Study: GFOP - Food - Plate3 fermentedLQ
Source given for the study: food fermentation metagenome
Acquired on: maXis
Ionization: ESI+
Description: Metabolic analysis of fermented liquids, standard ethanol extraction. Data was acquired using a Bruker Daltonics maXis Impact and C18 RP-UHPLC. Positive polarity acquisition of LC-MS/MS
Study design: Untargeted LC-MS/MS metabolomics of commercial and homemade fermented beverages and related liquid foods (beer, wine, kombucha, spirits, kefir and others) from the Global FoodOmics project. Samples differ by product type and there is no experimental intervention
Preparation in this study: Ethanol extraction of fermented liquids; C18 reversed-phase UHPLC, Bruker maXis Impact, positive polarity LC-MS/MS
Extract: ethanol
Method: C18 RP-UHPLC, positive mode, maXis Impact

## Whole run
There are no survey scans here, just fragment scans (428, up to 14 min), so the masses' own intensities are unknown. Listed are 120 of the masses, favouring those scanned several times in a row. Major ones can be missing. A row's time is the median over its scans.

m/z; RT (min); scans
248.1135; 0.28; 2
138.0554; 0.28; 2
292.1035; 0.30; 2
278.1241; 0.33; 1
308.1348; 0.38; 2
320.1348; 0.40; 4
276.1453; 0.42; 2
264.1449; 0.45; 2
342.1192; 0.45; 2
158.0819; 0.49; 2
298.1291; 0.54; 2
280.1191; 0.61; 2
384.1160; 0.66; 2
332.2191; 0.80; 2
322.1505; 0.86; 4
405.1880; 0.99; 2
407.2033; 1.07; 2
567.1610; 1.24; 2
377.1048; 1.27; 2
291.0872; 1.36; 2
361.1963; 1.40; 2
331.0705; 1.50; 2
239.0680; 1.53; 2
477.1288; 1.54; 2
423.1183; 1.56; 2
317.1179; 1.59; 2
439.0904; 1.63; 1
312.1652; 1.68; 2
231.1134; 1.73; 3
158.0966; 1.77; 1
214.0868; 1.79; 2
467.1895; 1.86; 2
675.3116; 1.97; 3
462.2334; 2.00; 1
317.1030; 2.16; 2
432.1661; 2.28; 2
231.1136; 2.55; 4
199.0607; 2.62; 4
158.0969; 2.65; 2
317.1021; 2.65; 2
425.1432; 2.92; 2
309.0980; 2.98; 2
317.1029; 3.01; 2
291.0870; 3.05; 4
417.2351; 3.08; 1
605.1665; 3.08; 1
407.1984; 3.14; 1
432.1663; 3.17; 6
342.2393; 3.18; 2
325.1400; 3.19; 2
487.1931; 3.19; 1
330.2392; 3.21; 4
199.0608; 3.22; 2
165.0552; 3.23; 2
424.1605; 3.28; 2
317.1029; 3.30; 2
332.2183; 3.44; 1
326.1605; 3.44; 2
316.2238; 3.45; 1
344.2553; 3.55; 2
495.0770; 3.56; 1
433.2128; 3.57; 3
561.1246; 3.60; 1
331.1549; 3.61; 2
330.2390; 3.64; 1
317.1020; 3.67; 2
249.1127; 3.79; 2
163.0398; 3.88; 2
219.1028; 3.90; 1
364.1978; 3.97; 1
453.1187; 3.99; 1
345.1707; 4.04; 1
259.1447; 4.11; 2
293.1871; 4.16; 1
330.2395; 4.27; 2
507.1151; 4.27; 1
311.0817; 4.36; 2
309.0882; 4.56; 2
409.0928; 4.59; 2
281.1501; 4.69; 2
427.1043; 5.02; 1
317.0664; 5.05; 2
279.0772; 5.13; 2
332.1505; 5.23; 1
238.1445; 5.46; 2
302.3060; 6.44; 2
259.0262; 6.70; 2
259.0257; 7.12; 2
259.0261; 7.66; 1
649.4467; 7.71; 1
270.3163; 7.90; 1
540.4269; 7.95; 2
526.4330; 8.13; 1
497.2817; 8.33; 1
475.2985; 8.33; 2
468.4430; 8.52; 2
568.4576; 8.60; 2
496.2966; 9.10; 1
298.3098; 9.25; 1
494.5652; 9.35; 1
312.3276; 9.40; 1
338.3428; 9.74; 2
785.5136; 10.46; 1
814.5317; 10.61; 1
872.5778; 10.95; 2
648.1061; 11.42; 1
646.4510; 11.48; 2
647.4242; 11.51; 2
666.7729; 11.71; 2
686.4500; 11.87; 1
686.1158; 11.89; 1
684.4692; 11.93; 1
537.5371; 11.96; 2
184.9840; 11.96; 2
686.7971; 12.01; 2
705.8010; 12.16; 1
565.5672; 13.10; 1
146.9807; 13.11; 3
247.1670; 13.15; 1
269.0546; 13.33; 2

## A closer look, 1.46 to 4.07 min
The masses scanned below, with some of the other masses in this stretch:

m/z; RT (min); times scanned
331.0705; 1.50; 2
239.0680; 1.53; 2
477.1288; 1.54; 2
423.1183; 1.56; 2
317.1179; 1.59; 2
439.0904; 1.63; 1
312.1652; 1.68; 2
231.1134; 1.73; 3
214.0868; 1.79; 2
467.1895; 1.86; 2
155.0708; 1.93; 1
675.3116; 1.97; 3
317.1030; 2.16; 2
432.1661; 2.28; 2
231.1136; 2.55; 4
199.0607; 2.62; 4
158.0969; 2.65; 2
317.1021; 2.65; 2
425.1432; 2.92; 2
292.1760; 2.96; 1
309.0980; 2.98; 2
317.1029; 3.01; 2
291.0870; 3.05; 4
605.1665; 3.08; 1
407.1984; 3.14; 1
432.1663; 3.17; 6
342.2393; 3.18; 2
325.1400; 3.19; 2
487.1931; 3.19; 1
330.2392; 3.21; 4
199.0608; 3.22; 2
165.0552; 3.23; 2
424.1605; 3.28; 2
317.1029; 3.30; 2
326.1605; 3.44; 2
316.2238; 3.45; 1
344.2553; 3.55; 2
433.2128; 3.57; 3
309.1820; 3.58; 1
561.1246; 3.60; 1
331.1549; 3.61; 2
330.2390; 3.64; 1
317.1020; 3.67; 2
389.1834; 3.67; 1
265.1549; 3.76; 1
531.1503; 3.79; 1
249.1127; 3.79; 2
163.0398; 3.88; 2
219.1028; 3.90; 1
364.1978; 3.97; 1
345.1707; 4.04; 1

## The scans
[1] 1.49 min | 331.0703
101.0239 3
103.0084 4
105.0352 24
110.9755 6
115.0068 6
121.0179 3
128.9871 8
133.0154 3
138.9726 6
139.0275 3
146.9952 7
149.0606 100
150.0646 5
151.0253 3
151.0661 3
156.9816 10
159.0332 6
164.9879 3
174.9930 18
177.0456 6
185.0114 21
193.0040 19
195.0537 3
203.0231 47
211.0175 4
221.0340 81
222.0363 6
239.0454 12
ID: Probably not a sample metabolite as such: calcium adduct ion, CaC12H19O8+.

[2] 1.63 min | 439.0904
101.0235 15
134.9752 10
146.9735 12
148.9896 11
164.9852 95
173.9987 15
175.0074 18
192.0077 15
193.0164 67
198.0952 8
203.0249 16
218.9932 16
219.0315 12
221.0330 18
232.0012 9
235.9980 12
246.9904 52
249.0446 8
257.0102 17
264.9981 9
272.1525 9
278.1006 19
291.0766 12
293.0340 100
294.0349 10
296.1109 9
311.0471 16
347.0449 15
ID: Tentative formulas, best first: C15H20N4NaO8S+, score 0.11. Fragments with one fitting formula: 101.0235 C4H5O3+.

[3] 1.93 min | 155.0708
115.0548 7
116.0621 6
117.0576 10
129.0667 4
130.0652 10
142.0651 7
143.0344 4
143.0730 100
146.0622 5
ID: Unknown.

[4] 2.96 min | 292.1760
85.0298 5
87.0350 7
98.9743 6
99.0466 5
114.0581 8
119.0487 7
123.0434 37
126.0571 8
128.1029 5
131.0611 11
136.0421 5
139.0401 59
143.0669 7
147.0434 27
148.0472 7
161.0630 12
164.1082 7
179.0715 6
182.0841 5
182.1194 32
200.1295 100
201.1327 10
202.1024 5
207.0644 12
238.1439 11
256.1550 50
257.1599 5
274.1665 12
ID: Best ion formula, uncertain: C13H26NO6+. This scan alone may not settle the call.
Peaks: 119.0487 = C8H7O+; 139.0401 = C7H7O3+; 164.1082 = C10H14NO+; 179.0715 = C10H11O3+; 200.1295 = C10H18NO3+ loss of C3H8O3; 238.1439 = C13H20NO3+ loss of 3 H2O; 256.1550 = C13H22NO4+ loss of 2 H2O; 274.1665 = C13H24NO5+ loss of H2O

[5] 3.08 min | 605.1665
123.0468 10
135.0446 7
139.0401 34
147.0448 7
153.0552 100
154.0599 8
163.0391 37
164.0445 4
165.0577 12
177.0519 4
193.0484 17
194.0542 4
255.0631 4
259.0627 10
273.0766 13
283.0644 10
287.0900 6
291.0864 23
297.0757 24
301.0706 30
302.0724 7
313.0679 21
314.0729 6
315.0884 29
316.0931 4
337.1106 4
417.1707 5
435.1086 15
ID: Likely formula C32H28O12 ([M+H]+, ion C32H29O12+). Class: Flavonoids.
Peaks: 135.0446 = C8H7O2+; 139.0401 = C7H7O3+; 147.0448 = C9H7O2+; 153.0552 = C8H9O3+; 163.0391 = C9H7O3+; 273.0766 = C15H13O5+; 291.0864 = C15H15O6+; 297.0757 = C17H13O5+; 301.0706 = C16H13O6+; 315.0884 = C17H15O6+; 417.1707 = C26H25O5+; 435.1086 = C24H19O8+

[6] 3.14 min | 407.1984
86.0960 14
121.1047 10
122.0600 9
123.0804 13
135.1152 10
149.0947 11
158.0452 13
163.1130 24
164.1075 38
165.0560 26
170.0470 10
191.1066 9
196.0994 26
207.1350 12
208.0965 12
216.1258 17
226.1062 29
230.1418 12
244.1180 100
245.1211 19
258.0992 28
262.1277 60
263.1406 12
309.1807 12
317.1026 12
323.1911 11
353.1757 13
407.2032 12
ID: Fragments with one fitting formula: 164.1075 C10H14NO+, 163.1130 C11H15O+.

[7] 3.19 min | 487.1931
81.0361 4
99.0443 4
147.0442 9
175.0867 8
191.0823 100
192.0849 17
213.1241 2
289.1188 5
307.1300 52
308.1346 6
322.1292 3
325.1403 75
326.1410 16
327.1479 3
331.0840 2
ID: Likely formula C21H30N2O11 ([M+H]+, ion C21H31N2O11+).
Peaks: 147.0442 = C9H7O2+; 175.0867 = C10H11N2O+; 191.0823 = C10H11N2O2+; 289.1188 = C15H17N2O4+; 307.1300 = C15H19N2O5+; 325.1403 = C15H21N2O6+

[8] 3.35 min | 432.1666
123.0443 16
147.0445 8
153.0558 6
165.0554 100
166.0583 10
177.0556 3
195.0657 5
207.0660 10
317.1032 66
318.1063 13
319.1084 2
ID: Best ion formula, uncertain: C22H26NO8+.
Peaks: 123.0443 = C7H7O2+; 147.0445 = C9H7O2+; 153.0558 = C8H9O3+; 165.0554 = C9H9O3+; 195.0657 = C10H11O4+; 207.0660 = C11H11O4+; 317.1032 = C17H17O6+

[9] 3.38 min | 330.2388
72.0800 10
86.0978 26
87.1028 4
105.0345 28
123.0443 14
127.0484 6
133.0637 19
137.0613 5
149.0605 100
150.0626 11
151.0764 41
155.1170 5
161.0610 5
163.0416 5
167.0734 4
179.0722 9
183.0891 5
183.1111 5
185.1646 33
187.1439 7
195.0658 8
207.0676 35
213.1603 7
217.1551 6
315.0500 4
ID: Likely formula C16H31N3O4 ([M+H]+, ion C16H32N3O4+). This scan alone may not settle the call.
Peaks: 86.0978 = C5H12N+; 105.0345 = C7H5O+; 123.0443 = C7H7O2+; 133.0637 = C7H7N3+•; 149.0605 = C9H9O2+; 151.0764 = C9H11O2+; 161.0610 = C10H9O2+; 187.1439 = C9H19N2O2+; 213.1603 = C11H21N2O2+; 217.1551 = C10H21N2O3+
Ranked candidates for C16H31N3O4 [M+H]+: Val-Val-Ile, CCC(C)C(NC(=O)C(NC(=O)C(N)C(C)C)C(C)C)C(=O)O (0.06); Val-Val-Leu, CC(C)CC(NC(=O)C(NC(=O)C(N)C(C)C)C(C)C)C(=O)O (0.04); something else (0.90)

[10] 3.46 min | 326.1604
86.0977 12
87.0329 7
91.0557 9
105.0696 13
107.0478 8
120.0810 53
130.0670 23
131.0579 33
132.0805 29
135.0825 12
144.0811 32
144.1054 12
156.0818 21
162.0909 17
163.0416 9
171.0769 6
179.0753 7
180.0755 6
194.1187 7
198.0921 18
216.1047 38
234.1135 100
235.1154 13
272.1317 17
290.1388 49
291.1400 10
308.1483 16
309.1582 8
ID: Best ion formula, uncertain: C16H24NO6+. This spectrum alone may not be enough to confirm it.
Peaks: 86.0977 = C5H12N+; 105.0696 = C8H9+; 120.0810 = C8H10N+; 132.0805 = C9H10N+; 144.0811 = C10H10N+; 156.0818 = C11H10N+; 194.1187 = C11H16NO2+; 198.0921 = C13H12NO+; 234.1135 = C13H16NO3+ loss of C3H8O3; 290.1388 = C16H20NO4+ loss of 2 H2O

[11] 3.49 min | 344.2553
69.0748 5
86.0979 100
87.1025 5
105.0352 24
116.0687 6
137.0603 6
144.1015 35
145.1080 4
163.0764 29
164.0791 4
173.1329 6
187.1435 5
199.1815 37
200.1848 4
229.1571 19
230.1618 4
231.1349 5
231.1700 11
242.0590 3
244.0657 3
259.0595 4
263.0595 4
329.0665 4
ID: Ion formula C17H34N3O4+; adduct and structure open. This scan alone may not settle the call.

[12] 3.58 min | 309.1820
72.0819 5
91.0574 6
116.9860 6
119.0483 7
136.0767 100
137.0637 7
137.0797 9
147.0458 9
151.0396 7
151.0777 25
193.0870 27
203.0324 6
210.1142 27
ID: Tentative formulas, best first: C16H25N2O4+, score 0.43. Fragments with one fitting formula: 136.0767 C8H10NO+.

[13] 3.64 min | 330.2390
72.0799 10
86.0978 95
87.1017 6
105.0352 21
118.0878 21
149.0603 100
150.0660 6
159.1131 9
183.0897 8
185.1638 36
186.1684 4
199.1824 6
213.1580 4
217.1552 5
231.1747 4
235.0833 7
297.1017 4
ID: Likely formula C16H31N3O4 ([M+H]+, ion C16H32N3O4+). Class: Polypeptides. This scan alone may not settle the call.
Peaks: 86.0978 = C5H12N+; 149.0603 = C9H9O2+; 159.1131 = C7H15N2O2+; 217.1552 = C10H21N2O3+
Ranked candidates for C16H31N3O4 [M+H]+: Leu-Val-Val, CC(C)CC(N)C(=O)NC(C(=O)NC(C(=O)O)C(C)C)C(C)C (0.16); Ile-Val-Val, CCC(C)C(N)C(=O)NC(C(=O)NC(C(=O)O)C(C)C)C(C)C (0.09); something else (0.75)

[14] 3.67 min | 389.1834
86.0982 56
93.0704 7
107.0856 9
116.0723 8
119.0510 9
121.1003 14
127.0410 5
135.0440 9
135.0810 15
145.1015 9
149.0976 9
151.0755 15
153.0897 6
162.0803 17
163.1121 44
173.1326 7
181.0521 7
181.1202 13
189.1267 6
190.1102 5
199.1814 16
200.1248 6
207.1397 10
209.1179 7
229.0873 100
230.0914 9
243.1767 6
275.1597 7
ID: Fragments with one fitting formula: 173.1326 C13H17+, 145.1015 C11H13+, 135.0810 C9H11O+, 107.0856 C8H11+, 93.0704 C7H9+.

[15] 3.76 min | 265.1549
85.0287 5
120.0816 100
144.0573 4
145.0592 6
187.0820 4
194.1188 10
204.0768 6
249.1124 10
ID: Tentative formulas, best first: C14H21N2O3+, score 0.52. Top candidate: [M+H]+ of C14H20N2O3. If C14H21N2O3+: fragments: 194.1188 C11H16NO2+, 120.0816 C8H10N+, 85.0287 C4H5O2+.

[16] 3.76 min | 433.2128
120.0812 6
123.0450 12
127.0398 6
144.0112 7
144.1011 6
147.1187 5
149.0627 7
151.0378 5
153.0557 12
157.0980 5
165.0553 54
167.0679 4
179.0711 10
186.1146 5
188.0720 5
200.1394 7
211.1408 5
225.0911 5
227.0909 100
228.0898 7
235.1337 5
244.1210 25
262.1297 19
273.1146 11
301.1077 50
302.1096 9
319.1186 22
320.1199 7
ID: Fragments with one fitting formula: 153.0557 C8H9O3+, 127.0398 C6H7O3+, 123.0450 C7H7O2+, 120.0812 C8H10N+.

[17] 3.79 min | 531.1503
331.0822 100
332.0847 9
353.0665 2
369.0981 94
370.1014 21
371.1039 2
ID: Best ion formula, uncertain: C26H27O12+. Class: Flavonoids.
Peaks: 331.0822 = C17H15O7+; 369.0981 = C20H17O7+

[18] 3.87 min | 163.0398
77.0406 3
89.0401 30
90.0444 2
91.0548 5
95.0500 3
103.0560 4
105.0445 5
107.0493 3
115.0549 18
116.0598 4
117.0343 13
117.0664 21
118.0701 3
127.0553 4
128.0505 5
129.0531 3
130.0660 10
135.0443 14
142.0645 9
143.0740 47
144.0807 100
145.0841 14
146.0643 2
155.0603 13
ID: Best ion formula, uncertain: C9H7O3+. Much of the strong signal is not assigned to this ion.

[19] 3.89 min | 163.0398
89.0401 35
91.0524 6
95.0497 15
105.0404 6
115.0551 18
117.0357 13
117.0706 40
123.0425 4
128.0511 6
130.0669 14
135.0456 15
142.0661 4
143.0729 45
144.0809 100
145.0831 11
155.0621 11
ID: Mass differences fit CO to 135.0456, C2H2O3 to 89.0401. Fragments with one fitting formula: 115.0551 C9H7+.

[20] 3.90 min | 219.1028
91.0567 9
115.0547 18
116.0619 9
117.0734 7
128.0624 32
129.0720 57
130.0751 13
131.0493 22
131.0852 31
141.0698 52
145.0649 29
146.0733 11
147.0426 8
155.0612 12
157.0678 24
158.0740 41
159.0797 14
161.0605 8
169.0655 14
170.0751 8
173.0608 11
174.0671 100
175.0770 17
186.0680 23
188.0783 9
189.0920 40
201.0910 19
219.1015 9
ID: Ion formula C13H15O3+; adduct and structure open.
Peaks: 115.0547 = C9H7+; 128.0624 = C10H8+•; 131.0493 = C9H7O+ loss of C4H8O2; 131.0852 = C10H11+ loss of C3H4O3; 141.0698 = C11H9+ loss of C2H6O3; 145.0649 = C10H9O+ loss of C3H6O2; 146.0733 = C10H10O+•; 158.0740 = C11H10O+•; 161.0605 = C10H9O2+ loss of C3H6O; 169.0655 = C12H9O+; 173.0608 = C11H9O2+ loss of C2H6O; 175.0770 = C11H11O2+ loss of C2H4O; 186.0680 = C12H10O2+•; 189.0920 = C12H13O2+ loss of CH2O; 201.0910 = C13H13O2+ loss of H2O; 219.1015 = C13H15O3+ precursor

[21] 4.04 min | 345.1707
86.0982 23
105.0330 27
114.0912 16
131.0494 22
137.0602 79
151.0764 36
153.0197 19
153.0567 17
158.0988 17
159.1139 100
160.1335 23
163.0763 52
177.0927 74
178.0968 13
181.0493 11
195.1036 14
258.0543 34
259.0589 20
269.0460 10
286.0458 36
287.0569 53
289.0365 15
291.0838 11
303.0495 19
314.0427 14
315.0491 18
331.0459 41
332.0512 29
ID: Fragments with one fitting formula: 159.1139 C7H15N2O2+, 151.0764 C9H11O2+.

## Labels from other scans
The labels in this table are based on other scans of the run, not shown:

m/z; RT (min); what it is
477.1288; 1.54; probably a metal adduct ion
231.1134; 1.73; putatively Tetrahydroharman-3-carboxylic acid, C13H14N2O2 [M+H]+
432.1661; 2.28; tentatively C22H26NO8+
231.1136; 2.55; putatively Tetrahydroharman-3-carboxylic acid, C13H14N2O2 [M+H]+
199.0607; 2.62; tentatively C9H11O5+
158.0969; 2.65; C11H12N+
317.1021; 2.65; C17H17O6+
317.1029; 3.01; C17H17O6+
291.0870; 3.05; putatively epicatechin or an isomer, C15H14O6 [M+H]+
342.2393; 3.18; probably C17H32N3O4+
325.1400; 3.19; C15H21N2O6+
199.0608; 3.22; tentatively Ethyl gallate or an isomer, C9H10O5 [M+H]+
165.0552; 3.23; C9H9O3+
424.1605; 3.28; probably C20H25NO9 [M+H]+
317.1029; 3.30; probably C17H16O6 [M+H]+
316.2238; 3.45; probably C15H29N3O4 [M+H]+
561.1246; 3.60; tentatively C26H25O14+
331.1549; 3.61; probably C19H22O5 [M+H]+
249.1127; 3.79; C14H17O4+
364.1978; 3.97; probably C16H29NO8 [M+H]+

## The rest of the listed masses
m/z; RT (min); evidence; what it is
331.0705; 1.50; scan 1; probably a calcium adduct ion
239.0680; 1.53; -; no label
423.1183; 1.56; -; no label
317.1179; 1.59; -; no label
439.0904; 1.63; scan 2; no label
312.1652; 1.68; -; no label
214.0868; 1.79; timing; probably [M+H-NH3]+ of the molecule that gives 231.1134 (putatively Tetrahydroharman-3-carboxylic acid)
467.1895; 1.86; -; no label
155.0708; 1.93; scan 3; no label
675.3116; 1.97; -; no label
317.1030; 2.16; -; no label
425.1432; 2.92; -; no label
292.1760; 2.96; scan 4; tentatively C13H26NO6+
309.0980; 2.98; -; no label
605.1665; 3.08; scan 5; probably C32H28O12 [M+H]+
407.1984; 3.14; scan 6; no label
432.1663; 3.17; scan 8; tentatively C22H26NO8+
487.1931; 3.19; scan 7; probably C21H30N2O11 [M+H]+
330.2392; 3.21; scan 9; probably C16H31N3O4 [M+H]+
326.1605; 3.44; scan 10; tentatively C16H24NO6+
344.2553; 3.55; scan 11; probably C17H34N3O4+
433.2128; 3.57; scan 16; no label
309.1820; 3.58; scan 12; no label
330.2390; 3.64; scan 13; probably C16H31N3O4 [M+H]+
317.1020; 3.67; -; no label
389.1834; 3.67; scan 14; no label
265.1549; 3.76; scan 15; no label
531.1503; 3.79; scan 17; tentatively C26H27O12+
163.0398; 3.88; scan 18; tentatively C9H7O3+ (the spectrum may be mixed)
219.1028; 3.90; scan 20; C13H15O3+
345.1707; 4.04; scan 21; no label

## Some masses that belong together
- At 1.73 min, 2 masses probably come from one molecule, putatively Tetrahydroharman-3-carboxylic acid (C13H14N2O2): 231.1134 [M+H]+ and 214.0868 [M+H-NH3]+.